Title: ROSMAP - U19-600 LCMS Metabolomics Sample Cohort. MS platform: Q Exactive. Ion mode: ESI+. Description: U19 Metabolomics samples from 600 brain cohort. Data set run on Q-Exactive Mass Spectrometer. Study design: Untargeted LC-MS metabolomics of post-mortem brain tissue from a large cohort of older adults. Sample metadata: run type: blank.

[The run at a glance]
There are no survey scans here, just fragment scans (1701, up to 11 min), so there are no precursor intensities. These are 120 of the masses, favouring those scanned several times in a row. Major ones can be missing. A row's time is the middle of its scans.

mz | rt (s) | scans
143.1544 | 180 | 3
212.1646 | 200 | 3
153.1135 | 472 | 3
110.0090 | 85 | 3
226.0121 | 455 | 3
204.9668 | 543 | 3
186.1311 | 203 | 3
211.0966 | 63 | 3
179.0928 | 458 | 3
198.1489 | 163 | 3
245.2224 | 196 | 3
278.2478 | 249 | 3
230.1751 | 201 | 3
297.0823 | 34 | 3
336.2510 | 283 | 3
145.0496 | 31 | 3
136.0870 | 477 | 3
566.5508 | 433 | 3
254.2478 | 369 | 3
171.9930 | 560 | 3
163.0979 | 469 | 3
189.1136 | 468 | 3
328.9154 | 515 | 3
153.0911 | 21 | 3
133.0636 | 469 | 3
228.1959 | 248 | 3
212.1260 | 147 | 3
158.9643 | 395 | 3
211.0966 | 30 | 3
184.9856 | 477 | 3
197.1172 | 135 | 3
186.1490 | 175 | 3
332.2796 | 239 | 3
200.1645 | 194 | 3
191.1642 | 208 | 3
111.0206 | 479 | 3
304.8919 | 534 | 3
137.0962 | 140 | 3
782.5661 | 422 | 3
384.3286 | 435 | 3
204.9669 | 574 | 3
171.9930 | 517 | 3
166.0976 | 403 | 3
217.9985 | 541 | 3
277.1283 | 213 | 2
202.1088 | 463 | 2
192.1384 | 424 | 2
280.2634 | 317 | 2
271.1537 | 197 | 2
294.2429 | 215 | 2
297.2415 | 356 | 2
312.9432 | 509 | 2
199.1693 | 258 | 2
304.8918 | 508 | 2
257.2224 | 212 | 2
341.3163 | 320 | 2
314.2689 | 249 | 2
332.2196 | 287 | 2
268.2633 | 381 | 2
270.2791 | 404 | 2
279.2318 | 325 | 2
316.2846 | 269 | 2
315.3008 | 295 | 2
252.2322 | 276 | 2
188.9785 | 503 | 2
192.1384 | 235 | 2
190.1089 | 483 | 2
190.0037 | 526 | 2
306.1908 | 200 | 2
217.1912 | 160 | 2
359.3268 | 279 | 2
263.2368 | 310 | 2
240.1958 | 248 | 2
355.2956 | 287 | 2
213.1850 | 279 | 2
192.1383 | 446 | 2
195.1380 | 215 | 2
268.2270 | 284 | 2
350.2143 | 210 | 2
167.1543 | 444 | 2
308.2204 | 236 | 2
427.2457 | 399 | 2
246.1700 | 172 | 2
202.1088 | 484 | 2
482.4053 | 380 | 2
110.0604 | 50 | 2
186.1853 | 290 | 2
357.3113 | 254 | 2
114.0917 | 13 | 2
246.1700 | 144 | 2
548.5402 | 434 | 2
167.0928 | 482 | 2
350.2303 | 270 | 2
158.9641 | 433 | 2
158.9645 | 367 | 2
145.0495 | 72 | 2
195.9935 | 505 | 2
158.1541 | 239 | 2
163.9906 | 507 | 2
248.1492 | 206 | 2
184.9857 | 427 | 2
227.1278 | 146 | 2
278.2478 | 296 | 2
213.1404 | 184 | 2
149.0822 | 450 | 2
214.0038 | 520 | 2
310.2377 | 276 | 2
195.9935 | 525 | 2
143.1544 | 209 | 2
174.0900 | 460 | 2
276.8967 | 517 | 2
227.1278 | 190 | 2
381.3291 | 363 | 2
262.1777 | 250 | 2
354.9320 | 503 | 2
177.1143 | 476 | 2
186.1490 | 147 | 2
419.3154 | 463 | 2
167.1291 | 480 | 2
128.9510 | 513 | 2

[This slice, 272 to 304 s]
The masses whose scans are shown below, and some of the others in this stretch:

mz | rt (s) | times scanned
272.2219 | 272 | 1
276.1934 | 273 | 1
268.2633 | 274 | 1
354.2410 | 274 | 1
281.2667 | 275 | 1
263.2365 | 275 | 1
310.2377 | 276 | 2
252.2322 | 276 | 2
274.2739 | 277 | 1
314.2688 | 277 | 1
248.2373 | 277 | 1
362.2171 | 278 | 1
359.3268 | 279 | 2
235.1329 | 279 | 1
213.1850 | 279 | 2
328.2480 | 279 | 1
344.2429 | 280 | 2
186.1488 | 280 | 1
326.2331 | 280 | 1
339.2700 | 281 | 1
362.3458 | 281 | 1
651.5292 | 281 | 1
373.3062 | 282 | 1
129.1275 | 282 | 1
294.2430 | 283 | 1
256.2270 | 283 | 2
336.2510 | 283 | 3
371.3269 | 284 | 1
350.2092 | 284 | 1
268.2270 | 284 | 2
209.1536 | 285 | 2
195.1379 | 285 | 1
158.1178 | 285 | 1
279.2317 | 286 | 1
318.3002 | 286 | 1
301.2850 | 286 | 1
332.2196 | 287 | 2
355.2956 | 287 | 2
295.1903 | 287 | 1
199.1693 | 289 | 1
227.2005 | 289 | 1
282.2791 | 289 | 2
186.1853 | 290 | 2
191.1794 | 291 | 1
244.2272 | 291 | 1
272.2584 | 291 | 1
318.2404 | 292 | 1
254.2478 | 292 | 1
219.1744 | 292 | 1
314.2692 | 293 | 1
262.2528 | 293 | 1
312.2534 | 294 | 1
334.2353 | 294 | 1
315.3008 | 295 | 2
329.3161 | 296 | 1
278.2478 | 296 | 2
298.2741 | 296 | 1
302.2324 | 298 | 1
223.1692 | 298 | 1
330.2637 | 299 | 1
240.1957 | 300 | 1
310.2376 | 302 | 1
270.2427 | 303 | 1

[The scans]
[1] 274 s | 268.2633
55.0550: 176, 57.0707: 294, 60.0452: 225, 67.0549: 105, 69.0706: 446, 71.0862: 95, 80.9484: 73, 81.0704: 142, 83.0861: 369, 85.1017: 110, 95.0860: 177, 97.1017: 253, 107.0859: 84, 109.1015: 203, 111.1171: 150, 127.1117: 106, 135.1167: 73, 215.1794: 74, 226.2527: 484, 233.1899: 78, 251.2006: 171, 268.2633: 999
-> Ion formula C17H34NO+; adduct and structure open.
Possible structures for C17H33NO [M+H]+ (probability):
N-[(E)-pentadec-2-enyl]acetamide, CCCCCCCCCCCCC=CCNC(C)=O, p=0.10
none of these, p=0.90
Assigned peaks:
55.0550 C4H7+
57.0707 C4H9+
60.0452 C2H6NO+
67.0549 C5H7+
69.0706 C5H9+
71.0862 C5H11+
81.0704 C6H9+
83.0861 C6H11+
85.1017 C6H13+
95.0860 C7H11+
97.1017 C7H13+
107.0859 C8H11+
109.1015 C8H13+
111.1171 C8H15+
127.1117 C8H15O+
135.1167 C10H15+
226.2527 C15H32N+ (C2H2O lost)
268.2633 C17H34NO+ precursor

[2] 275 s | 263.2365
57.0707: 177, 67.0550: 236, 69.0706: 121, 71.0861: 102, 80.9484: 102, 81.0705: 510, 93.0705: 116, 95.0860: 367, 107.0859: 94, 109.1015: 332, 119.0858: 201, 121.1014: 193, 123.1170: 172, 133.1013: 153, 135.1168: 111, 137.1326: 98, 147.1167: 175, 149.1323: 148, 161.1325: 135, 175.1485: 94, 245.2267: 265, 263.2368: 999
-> Ion formula C18H31O+; adduct and structure open.
Assigned peaks:
57.0707 C4H9+
67.0550 C5H7+
69.0706 C5H9+
71.0861 C5H11+
81.0705 C6H9+
93.0705 C7H9+
95.0860 C7H11+
107.0859 C8H11+
109.1015 C8H13+
119.0858 C9H11+
121.1014 C9H13+
123.1170 C9H15+
133.1013 C10H13+
135.1168 C10H15+
137.1326 C10H17+
147.1167 C11H15+
149.1323 C11H17+
161.1325 C12H17+
175.1485 C13H19+ (C5H12O lost)
245.2267 C18H29+ (H2O lost)
263.2368 C18H31O+ precursor

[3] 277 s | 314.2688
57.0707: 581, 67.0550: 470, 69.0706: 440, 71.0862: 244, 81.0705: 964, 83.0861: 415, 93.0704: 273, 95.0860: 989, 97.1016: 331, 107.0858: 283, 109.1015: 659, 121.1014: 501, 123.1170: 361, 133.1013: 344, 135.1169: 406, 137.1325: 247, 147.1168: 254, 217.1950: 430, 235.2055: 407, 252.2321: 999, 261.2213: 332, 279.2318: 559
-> Ion formula C18H36NO3+; adduct and structure open.
Assigned peaks:
57.0707 C4H9+
67.0550 C5H7+
69.0706 C5H9+
71.0862 C5H11+
81.0705 C6H9+
83.0861 C6H11+
93.0704 C7H9+
95.0860 C7H11+
97.1016 C7H13+
107.0858 C8H11+
109.1015 C8H13+
121.1014 C9H13+
123.1170 C9H15+
133.1013 C10H13+
135.1169 C10H15+
137.1325 C10H17+
147.1168 C11H15+
217.1950 C16H25+
235.2055 C16H27O+
252.2321 C16H30NO+ (C2H6O2 lost)
261.2213 C18H29O+ (2 H2O + NH3 lost)
279.2318 C18H31O2+ (H2O + NH3 lost)

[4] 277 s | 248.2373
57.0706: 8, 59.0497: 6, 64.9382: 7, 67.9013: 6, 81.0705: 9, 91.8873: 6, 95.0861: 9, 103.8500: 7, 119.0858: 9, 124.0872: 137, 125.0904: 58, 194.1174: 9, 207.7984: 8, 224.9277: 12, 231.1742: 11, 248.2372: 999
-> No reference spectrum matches. Formula: undetermined. Low-mass fragments fit 119.0858 C9H11+, 95.0861 C7H11+, 81.0705 C6H9+.

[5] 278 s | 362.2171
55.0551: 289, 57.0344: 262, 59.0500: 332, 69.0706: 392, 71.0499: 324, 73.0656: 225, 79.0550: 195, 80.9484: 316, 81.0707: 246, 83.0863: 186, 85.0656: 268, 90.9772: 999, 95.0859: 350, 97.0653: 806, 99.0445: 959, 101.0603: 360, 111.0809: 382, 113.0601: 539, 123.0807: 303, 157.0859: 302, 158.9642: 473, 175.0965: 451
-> Likely formula C17H28O7 ([M+NH4]+, ion C17H32NO7+).
Assigned peaks:
55.0551 C4H7+
57.0344 C3H5O+
59.0500 C3H7O+
69.0706 C5H9+
71.0499 C4H7O+
73.0656 C4H9O+
79.0550 C6H7+
81.0707 C6H9+
83.0863 C6H11+
85.0656 C5H9O+
95.0859 C7H11+
97.0653 C6H9O+
99.0445 C5H7O2+
101.0603 C5H9O2+
111.0809 C7H11O+
113.0601 C6H9O2+
123.0807 C8H11O+
157.0859 C8H13O3+
175.0965 C8H15O4+

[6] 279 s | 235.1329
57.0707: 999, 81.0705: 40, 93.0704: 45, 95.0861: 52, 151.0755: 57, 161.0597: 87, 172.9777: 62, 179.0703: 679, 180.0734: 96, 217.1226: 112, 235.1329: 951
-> Likely formula C14H18O3 ([M+H]+, ion C14H19O3+).
Possible structures for C14H18O3 [M+H]+ (probability):
7-tert-butyl-5,8-dihydroxy-3,4-dihydro-2H-naphthalen-1-one, CC(C)(C)c1cc(O)c2c(c1O)C(=O)CCC2, p=0.09
1-(3-acetyl-5-tert-butyl-2-hydroxyphenyl)ethanone, CC(=O)c1cc(C(C)(C)C)cc(C(C)=O)c1O, p=0.04
CC(C)(C)c1cc(C(=O)O)c(O)c2c1CCC2, p=0.04
none of these, p=0.83
Assigned peaks:
57.0707 C4H9+
81.0705 C6H9+
93.0704 C7H9+
95.0861 C7H11+
151.0755 C9H11O2+ (C5H8O lost)
161.0597 C10H9O2+ (C4H10O lost)
179.0703 C10H11O3+ (C4H8 lost)
217.1226 C14H17O2+ (H2O lost)
235.1329 C14H19O3+ precursor

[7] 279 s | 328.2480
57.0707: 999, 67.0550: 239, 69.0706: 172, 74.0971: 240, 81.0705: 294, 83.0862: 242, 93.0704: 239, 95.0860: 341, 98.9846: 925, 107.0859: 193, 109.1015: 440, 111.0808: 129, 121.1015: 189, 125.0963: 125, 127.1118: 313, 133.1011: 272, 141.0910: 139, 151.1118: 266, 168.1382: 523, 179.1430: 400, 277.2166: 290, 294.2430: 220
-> Ion formula C18H34NO4+; adduct and structure open.
Assigned peaks:
57.0707 C4H9+
67.0550 C5H7+
69.0706 C5H9+
81.0705 C6H9+
83.0862 C6H11+
93.0704 C7H9+
95.0860 C7H11+
107.0859 C8H11+
109.1015 C8H13+
111.0808 C7H11O+
121.1015 C9H13+
125.0963 C8H13O+
127.1118 C8H15O+
133.1011 C10H13+
141.0910 C8H13O2+
151.1118 C10H15O+
168.1382 C10H18NO+
179.1430 C12H19O+

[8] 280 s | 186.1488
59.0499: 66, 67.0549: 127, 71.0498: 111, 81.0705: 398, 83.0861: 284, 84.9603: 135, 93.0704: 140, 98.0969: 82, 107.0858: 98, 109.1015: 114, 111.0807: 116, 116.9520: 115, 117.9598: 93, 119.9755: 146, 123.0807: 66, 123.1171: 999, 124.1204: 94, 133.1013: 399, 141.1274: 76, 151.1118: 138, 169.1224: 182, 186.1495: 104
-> Ion formula C10H20NO2+; adduct and structure open.
Assigned peaks:
59.0499 C3H7O+
67.0549 C5H7+
71.0498 C4H7O+
81.0705 C6H9+
83.0861 C6H11+
93.0704 C7H9+
107.0858 C8H11+
109.1015 C8H13+ (C2H7NO2 lost)
111.0807 C7H11O+ (C3H9NO lost)
123.0807 C8H11O+
123.1171 C9H15+ (CH5NO2 lost)
133.1013 C10H13+ (2 H2O + NH3 lost)
141.1274 C9H17O+ (CH3NO lost)
151.1118 C10H15O+ (H2O + NH3 lost)
169.1224 C10H17O2+ (NH3 lost)
186.1495 C10H20NO2+ precursor

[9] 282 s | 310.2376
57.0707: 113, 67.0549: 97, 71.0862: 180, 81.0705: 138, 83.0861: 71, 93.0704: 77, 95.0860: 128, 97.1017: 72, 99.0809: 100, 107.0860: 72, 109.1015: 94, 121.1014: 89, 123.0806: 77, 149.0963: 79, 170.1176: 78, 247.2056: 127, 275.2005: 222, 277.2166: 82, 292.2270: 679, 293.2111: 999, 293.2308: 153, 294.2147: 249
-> Ion formula C18H32NO3+; adduct and structure open.
Assigned peaks:
57.0707 C4H9+
67.0549 C5H7+
71.0862 C5H11+
81.0705 C6H9+
83.0861 C6H11+
93.0704 C7H9+
95.0860 C7H11+
97.1017 C7H13+
99.0809 C6H11O+
107.0860 C8H11+
109.1015 C8H13+
121.1014 C9H13+
123.0806 C8H11O+
149.0963 C10H13O+
170.1176 C9H16NO2+
247.2056 C17H27O+ (CH5NO2 lost)
275.2005 C18H27O2+ (H2O + NH3 lost)
292.2270 C18H30NO2+ (H2O lost)
293.2111 C18H29O3+ (NH3 lost)

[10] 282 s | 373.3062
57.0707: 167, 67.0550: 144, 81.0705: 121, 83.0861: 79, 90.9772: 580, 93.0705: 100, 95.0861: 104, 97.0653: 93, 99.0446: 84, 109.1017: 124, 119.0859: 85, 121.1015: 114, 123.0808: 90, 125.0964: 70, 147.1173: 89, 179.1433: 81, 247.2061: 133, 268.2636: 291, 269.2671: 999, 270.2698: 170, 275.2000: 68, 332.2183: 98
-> Best ion formula, uncertain: C20H41N2O4+. Another ion of the same compound would help confirm this.

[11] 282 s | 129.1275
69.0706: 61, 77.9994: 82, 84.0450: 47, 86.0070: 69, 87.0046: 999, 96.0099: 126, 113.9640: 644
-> Likely formula C8H16O ([M+H]+, ion C8H17O+). Much of the strong signal is not assigned to this ion.

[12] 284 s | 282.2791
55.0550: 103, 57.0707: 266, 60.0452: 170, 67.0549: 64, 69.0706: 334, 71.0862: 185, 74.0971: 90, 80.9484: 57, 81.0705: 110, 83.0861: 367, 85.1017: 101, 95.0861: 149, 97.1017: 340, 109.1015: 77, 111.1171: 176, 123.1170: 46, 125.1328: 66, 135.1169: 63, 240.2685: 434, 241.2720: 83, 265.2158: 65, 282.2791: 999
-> Ion formula C18H36NO+; adduct and structure open.
Possible structures (probability):
N-[(E)-hexadec-2-enyl]acetamide, CCCCCCCCCCCCCC=CCNC(C)=O as [M+H]+, p=0.26
N-[(2S,3R)-3-hydroxyhexadecan-2-yl]acetamide, CCCCCCCCCCCCCC(O)C(C)NC(C)=O as [M+H-H2O]+, p=0.08
none of these, p=0.66
Assigned peaks:
55.0550 C4H7+
57.0707 C4H9+
60.0452 C2H6NO+
67.0549 C5H7+
69.0706 C5H9+
71.0862 C5H11+
74.0971 C4H12N+
81.0705 C6H9+
83.0861 C6H11+
85.1017 C6H13+
95.0861 C7H11+
97.1017 C7H13+
109.1015 C8H13+
111.1171 C8H15+
123.1170 C9H15+
125.1328 C9H17+
135.1169 C10H15+
240.2685 C16H34N+ (C2H2O lost)
282.2791 C18H36NO+ precursor

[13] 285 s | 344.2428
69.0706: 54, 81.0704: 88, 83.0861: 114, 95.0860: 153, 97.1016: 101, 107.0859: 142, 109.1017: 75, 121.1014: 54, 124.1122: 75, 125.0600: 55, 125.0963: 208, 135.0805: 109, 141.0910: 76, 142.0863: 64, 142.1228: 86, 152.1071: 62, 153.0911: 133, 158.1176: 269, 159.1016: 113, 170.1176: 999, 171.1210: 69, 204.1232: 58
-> Ion formula C18H34NO5+; adduct and structure open.
Assigned peaks:
69.0706 C5H9+
81.0704 C6H9+
83.0861 C6H11+
95.0860 C7H11+
97.1016 C7H13+
107.0859 C8H11+
109.1017 C8H13+
121.1014 C9H13+
124.1122 C8H14N+
125.0600 C7H9O2+
125.0963 C8H13O+
135.0805 C9H11O+
141.0910 C8H13O2+
142.0863 C7H12NO2+
142.1228 C8H16NO+
152.1071 C9H14NO+
153.0911 C9H13O2+
158.1176 C8H16NO2+
159.1016 C8H15O3+
170.1176 C9H16NO2+
204.1232 C9H18NO4+

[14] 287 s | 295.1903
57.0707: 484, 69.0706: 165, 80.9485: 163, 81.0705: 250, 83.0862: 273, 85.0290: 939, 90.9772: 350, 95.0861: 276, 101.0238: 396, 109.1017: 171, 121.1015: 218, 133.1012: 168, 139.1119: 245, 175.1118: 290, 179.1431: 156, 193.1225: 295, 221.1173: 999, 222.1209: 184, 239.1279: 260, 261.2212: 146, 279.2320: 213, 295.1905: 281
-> Ion formula C17H27O4+; adduct and structure open.
Assigned peaks:
57.0707 C4H9+
69.0706 C5H9+
81.0705 C6H9+
83.0862 C6H11+
85.0290 C4H5O2+
95.0861 C7H11+
101.0238 C4H5O3+
109.1017 C8H13+
121.1015 C9H13+
133.1012 C10H13+
139.1119 C9H15O+
175.1118 C12H15O+
179.1431 C12H19O+
193.1225 C12H17O2+
221.1173 C13H17O3+ (C4H10O lost)
239.1279 C13H19O4+ (C4H8 lost)
295.1905 C17H27O4+ precursor

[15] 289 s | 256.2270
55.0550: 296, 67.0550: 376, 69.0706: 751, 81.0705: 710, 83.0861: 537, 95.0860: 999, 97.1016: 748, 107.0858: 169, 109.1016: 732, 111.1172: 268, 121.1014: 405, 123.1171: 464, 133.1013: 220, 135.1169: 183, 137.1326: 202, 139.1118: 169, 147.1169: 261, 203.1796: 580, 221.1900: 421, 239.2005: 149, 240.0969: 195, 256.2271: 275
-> Ion formula C15H30NO2+; adduct and structure open.
Assigned peaks:
55.0550 C4H7+
67.0550 C5H7+
69.0706 C5H9+
81.0705 C6H9+
83.0861 C6H11+
95.0860 C7H11+
97.1016 C7H13+
107.0858 C8H11+
109.1016 C8H13+
111.1172 C8H15+
121.1014 C9H13+
123.1171 C9H15+
133.1013 C10H13+
135.1169 C10H15+
137.1326 C10H17+
139.1118 C9H15O+
203.1796 C15H23+ (2 H2O + NH3 lost)
221.1900 C15H25O+ (H2O + NH3 lost)
239.2005 C15H27O2+ (NH3 lost)
256.2271 C15H30NO2+ precursor

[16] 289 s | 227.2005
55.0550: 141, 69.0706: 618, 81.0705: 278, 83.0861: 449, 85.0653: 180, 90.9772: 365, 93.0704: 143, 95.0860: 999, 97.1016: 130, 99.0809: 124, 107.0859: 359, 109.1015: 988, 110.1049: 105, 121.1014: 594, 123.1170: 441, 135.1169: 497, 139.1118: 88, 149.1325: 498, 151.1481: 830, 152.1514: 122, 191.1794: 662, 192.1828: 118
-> Ion formula C14H27O2+; adduct and structure open.
Assigned peaks:
55.0550 C4H7+
69.0706 C5H9+
81.0705 C6H9+
83.0861 C6H11+
85.0653 C5H9O+
93.0704 C7H9+
95.0860 C7H11+
97.1016 C7H13+
99.0809 C6H11O+
107.0859 C8H11+
109.1015 C8H13+
121.1014 C9H13+
123.1170 C9H15+
139.1118 C9H15O+ (C5H12O lost)
149.1325 C11H17+
151.1481 C11H19+ (C3H8O2 lost)
191.1794 C14H23+ (2 H2O lost)

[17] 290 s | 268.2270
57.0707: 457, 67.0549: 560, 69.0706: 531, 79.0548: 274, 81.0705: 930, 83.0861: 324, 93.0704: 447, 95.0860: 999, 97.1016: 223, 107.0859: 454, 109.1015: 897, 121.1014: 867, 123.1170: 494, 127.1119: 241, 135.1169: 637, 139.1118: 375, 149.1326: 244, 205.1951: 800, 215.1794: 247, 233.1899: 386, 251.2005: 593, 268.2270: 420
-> Ion formula C16H30NO2+; adduct and structure open.
Assigned peaks:
57.0707 C4H9+
67.0549 C5H7+
69.0706 C5H9+
79.0548 C6H7+
81.0705 C6H9+
83.0861 C6H11+
93.0704 C7H9+
95.0860 C7H11+
97.1016 C7H13+
107.0859 C8H11+
109.1015 C8H13+
121.1014 C9H13+
123.1170 C9H15+
127.1119 C8H15O+
135.1169 C10H15+
139.1118 C9H15O+
149.1326 C11H17+
205.1951 C15H25+ (CH5NO2 lost)
215.1794 C16H23+ (2 H2O + NH3 lost)
233.1899 C16H25O+ (H2O + NH3 lost)
251.2005 C16H27O2+ (NH3 lost)
268.2270 C16H30NO2+ precursor

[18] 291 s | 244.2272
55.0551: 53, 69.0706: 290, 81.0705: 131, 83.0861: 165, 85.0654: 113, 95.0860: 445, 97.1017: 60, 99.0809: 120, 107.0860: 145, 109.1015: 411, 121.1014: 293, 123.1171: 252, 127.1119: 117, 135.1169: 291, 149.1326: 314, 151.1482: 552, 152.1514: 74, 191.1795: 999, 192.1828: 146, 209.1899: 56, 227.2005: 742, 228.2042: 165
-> Ion formula C14H30NO2+; adduct and structure open.
Assigned peaks:
55.0551 C4H7+
69.0706 C5H9+
81.0705 C6H9+
83.0861 C6H11+
85.0654 C5H9O+
95.0860 C7H11+
97.1017 C7H13+
99.0809 C6H11O+
107.0860 C8H11+
109.1015 C8H13+
121.1014 C9H13+
123.1171 C9H15+
127.1119 C8H15O+
149.1326 C11H17+
151.1482 C11H19+
191.1795 C14H23+ (2 H2O + NH3 lost)
209.1899 C14H25O+ (H2O + NH3 lost)
227.2005 C14H27O2+ (NH3 lost)

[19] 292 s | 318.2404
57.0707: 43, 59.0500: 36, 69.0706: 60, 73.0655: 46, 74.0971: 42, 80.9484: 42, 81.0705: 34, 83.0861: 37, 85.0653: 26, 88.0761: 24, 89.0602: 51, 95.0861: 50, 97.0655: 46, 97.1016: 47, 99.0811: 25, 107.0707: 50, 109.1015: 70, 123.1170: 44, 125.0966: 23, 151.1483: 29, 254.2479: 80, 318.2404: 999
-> Ion formula C18H33NNaO2+; adduct and structure open. Another ion of the same compound would help confirm this.
Assigned peaks:
57.0707 C4H9+
59.0500 C3H7O+
69.0706 C5H9+
73.0655 C4H9O+
74.0971 C4H12N+
81.0705 C6H9+
83.0861 C6H11+
85.0653 C5H9O+
88.0761 C4H10NO+
95.0861 C7H11+
97.0655 C6H9O+
97.1016 C7H13+
99.0811 C6H11O+
109.1015 C8H13+
123.1170 C9H15+
125.0966 C8H13O+
151.1483 C11H19+
254.2479 C16H32NO+ (C2HNaO lost)
318.2404 C18H33NNaO2+ precursor

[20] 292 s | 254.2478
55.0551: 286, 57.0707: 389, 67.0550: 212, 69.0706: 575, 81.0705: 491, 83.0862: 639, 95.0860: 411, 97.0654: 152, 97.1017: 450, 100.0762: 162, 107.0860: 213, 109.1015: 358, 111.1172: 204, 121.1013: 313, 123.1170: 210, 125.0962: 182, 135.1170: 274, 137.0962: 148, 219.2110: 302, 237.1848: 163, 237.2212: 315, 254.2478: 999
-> Ion formula C16H32NO+; adduct and structure open.
Assigned peaks:
55.0551 C4H7+
57.0707 C4H9+
67.0550 C5H7+
69.0706 C5H9+
81.0705 C6H9+
83.0862 C6H11+
95.0860 C7H11+
97.0654 C6H9O+
97.1017 C7H13+
100.0762 C5H10NO+
107.0860 C8H11+
109.1015 C8H13+
111.1172 C8H15+
121.1013 C9H13+
123.1170 C9H15+
125.0962 C8H13O+
135.1170 C10H15+
137.0962 C9H13O+
219.2110 C16H27+ (H2O + NH3 lost)
237.2212 C16H29O+ (NH3 lost)
254.2478 C16H32NO+ precursor

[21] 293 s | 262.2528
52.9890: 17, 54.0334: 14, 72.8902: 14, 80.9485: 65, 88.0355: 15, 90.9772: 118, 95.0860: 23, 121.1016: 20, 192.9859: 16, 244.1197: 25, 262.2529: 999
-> Best ion formula, uncertain: C18H32N+. Another ion of the same compound would help confirm this.

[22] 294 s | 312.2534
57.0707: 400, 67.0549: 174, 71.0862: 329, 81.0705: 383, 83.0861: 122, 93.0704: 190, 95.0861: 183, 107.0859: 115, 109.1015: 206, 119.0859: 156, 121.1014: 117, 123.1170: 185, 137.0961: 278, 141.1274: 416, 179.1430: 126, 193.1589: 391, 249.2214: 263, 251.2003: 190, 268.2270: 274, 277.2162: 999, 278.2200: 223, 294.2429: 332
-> Ion formula C18H34NO3+; adduct and structure open.
Assigned peaks:
57.0707 C4H9+
67.0549 C5H7+
71.0862 C5H11+
81.0705 C6H9+
83.0861 C6H11+
93.0704 C7H9+
95.0861 C7H11+
107.0859 C8H11+
109.1015 C8H13+
119.0859 C9H11+
121.1014 C9H13+
123.1170 C9H15+
137.0961 C9H13O+
141.1274 C9H17O+
179.1430 C12H19O+
193.1589 C13H21O+
249.2214 C17H29O+ (CH5NO2 lost)
268.2270 C16H30NO2+ (C2H4O lost)
277.2162 C18H29O2+ (H2O + NH3 lost)
294.2429 C18H32NO2+ (H2O lost)

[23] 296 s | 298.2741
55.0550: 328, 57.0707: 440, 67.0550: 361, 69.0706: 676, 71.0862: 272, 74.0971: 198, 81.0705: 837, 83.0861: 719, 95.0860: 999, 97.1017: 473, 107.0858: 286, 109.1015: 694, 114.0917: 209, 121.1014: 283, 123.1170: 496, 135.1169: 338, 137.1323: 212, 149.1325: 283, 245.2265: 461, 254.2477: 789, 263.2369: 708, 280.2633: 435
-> Ion formula C18H36NO2+; adduct and structure open.
Assigned peaks:
55.0550 C4H7+
57.0707 C4H9+
67.0550 C5H7+
69.0706 C5H9+
71.0862 C5H11+
74.0971 C4H12N+
81.0705 C6H9+
83.0861 C6H11+
95.0860 C7H11+
97.1017 C7H13+
107.0858 C8H11+
109.1015 C8H13+
114.0917 C6H12NO+
121.1014 C9H13+
123.1170 C9H15+
135.1169 C10H15+
137.1323 C10H17+
149.1325 C11H17+
245.2265 C18H29+ (2 H2O + NH3 lost)
254.2477 C16H32NO+ (C2H4O lost)
263.2369 C18H31O+ (H2O + NH3 lost)
280.2633 C18H34NO+ (H2O lost)

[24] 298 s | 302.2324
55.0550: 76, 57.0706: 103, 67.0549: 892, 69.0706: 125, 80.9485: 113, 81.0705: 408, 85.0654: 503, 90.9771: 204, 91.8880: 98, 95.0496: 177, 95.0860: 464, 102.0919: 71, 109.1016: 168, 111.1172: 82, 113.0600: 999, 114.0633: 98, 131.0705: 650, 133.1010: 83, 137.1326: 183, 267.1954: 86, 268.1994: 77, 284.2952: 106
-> Likely formula C16H28O4 ([M+NH4]+, ion C16H32NO4+).
Assigned peaks:
55.0550 C4H7+
57.0706 C4H9+
67.0549 C5H7+
69.0706 C5H9+
81.0705 C6H9+
85.0654 C5H9O+
95.0496 C6H7O+
95.0860 C7H11+
109.1016 C8H13+
111.1172 C8H15+
113.0600 C6H9O2+
131.0705 C6H11O3+
133.1010 C10H13+
137.1326 C10H17+
267.1954 C16H27O3+ (H2O + NH3 lost)

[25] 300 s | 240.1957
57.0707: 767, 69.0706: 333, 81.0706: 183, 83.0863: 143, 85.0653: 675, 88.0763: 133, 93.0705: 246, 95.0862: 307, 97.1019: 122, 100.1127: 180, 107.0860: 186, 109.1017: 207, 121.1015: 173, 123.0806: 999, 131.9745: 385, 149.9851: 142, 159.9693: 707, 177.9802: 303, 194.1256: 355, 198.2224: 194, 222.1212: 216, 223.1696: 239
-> Ion formula C14H26NO2+; adduct and structure open.
Assigned peaks:
57.0707 C4H9+
69.0706 C5H9+
81.0706 C6H9+
83.0863 C6H11+
85.0653 C5H9O+
93.0705 C7H9+
95.0862 C7H11+
97.1019 C7H13+
107.0860 C8H11+
109.1017 C8H13+
121.1015 C9H13+
123.0806 C8H11O+
223.1696 C14H23O2+ (NH3 lost)

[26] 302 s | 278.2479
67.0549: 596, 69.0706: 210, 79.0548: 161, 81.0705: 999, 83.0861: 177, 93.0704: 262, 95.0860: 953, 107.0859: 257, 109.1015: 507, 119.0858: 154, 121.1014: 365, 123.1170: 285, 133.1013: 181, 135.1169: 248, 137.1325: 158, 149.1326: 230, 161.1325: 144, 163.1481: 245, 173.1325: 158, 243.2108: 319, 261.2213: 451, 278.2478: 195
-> Ion formula C18H32NO+; adduct and structure open.
Assigned peaks:
67.0549 C5H7+
69.0706 C5H9+
79.0548 C6H7+
81.0705 C6H9+
83.0861 C6H11+
93.0704 C7H9+
95.0860 C7H11+
107.0859 C8H11+
109.1015 C8H13+
119.0858 C9H11+
121.1014 C9H13+
123.1170 C9H15+
133.1013 C10H13+
135.1169 C10H15+
137.1325 C10H17+
149.1326 C11H17+
161.1325 C12H17+
163.1481 C12H19+
243.2108 C18H27+ (H2O + NH3 lost)
261.2213 C18H29O+ (NH3 lost)
278.2478 C18H32NO+ precursor

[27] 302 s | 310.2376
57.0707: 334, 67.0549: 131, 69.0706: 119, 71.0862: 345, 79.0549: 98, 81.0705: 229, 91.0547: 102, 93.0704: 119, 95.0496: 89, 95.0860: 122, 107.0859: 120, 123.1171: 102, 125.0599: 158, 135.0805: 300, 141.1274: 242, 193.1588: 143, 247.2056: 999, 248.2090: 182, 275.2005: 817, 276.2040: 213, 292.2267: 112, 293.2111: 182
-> Ion formula C18H32NO3+; adduct and structure open.
Assigned peaks:
57.0707 C4H9+
67.0549 C5H7+
69.0706 C5H9+
71.0862 C5H11+
79.0549 C6H7+
81.0705 C6H9+
91.0547 C7H7+
93.0704 C7H9+
95.0496 C6H7O+
95.0860 C7H11+
107.0859 C8H11+
123.1171 C9H15+
125.0599 C7H9O2+
135.0805 C9H11O+
141.1274 C9H17O+
193.1588 C13H21O+
247.2056 C17H27O+ (CH5NO2 lost)
275.2005 C18H27O2+ (H2O + NH3 lost)
293.2111 C18H29O3+ (NH3 lost)

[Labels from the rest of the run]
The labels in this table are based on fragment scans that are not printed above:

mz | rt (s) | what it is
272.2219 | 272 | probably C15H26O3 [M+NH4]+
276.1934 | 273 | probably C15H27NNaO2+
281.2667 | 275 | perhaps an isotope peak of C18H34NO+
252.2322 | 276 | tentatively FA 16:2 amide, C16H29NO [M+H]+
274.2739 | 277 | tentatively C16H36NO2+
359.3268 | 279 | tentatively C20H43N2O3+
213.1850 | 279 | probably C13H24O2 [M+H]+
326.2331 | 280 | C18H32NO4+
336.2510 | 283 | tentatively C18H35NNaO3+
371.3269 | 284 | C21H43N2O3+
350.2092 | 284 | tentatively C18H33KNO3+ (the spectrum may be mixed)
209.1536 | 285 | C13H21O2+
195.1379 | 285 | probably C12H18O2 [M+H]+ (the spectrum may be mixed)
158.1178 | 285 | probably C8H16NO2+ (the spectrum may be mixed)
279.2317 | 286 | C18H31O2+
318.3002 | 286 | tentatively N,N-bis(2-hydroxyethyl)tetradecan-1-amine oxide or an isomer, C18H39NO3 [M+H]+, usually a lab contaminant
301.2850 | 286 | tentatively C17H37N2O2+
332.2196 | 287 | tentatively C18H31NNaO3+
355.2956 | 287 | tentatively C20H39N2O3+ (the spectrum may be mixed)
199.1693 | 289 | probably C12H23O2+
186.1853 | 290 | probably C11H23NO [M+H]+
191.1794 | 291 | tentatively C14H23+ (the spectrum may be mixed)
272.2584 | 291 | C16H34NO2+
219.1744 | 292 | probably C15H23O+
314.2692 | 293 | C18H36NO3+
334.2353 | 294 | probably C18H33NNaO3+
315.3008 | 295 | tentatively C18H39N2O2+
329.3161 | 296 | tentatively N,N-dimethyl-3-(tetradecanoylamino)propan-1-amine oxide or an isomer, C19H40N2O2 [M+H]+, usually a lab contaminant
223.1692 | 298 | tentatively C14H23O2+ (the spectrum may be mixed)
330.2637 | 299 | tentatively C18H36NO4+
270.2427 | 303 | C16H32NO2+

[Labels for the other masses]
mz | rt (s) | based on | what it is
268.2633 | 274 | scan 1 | C17H34NO+
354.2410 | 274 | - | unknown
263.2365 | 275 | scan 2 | C18H31O+
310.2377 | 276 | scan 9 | C18H32NO3+
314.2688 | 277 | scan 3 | C18H36NO3+
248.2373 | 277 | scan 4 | unknown
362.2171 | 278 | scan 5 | probably C17H28O7 [M+NH4]+
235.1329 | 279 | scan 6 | probably C14H18O3 [M+H]+
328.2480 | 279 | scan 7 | C18H34NO4+
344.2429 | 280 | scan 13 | C18H34NO5+
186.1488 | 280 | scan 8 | C10H20NO2+
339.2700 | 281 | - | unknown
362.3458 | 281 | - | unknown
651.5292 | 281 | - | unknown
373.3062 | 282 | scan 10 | tentatively C20H41N2O4+
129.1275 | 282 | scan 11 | probably C8H16O [M+H]+ (the spectrum may be mixed)
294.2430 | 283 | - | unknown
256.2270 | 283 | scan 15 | C15H30NO2+
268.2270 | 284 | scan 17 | C16H30NO2+
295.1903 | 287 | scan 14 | C17H27O4+
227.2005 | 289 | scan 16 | C14H27O2+
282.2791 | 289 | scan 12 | C18H36NO+
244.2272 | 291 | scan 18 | C14H30NO2+
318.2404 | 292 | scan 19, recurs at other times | probably C18H33NNaO2+ (perhaps background, or a peak's tail)
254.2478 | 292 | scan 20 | C16H32NO+
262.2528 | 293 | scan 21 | tentatively C18H32N+
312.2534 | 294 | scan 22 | C18H34NO3+
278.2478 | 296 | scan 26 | C18H32NO+
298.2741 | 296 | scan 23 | C18H36NO2+
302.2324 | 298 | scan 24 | probably C16H28O4 [M+NH4]+
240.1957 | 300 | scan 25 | C14H26NO2+
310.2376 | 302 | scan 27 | C18H32NO3+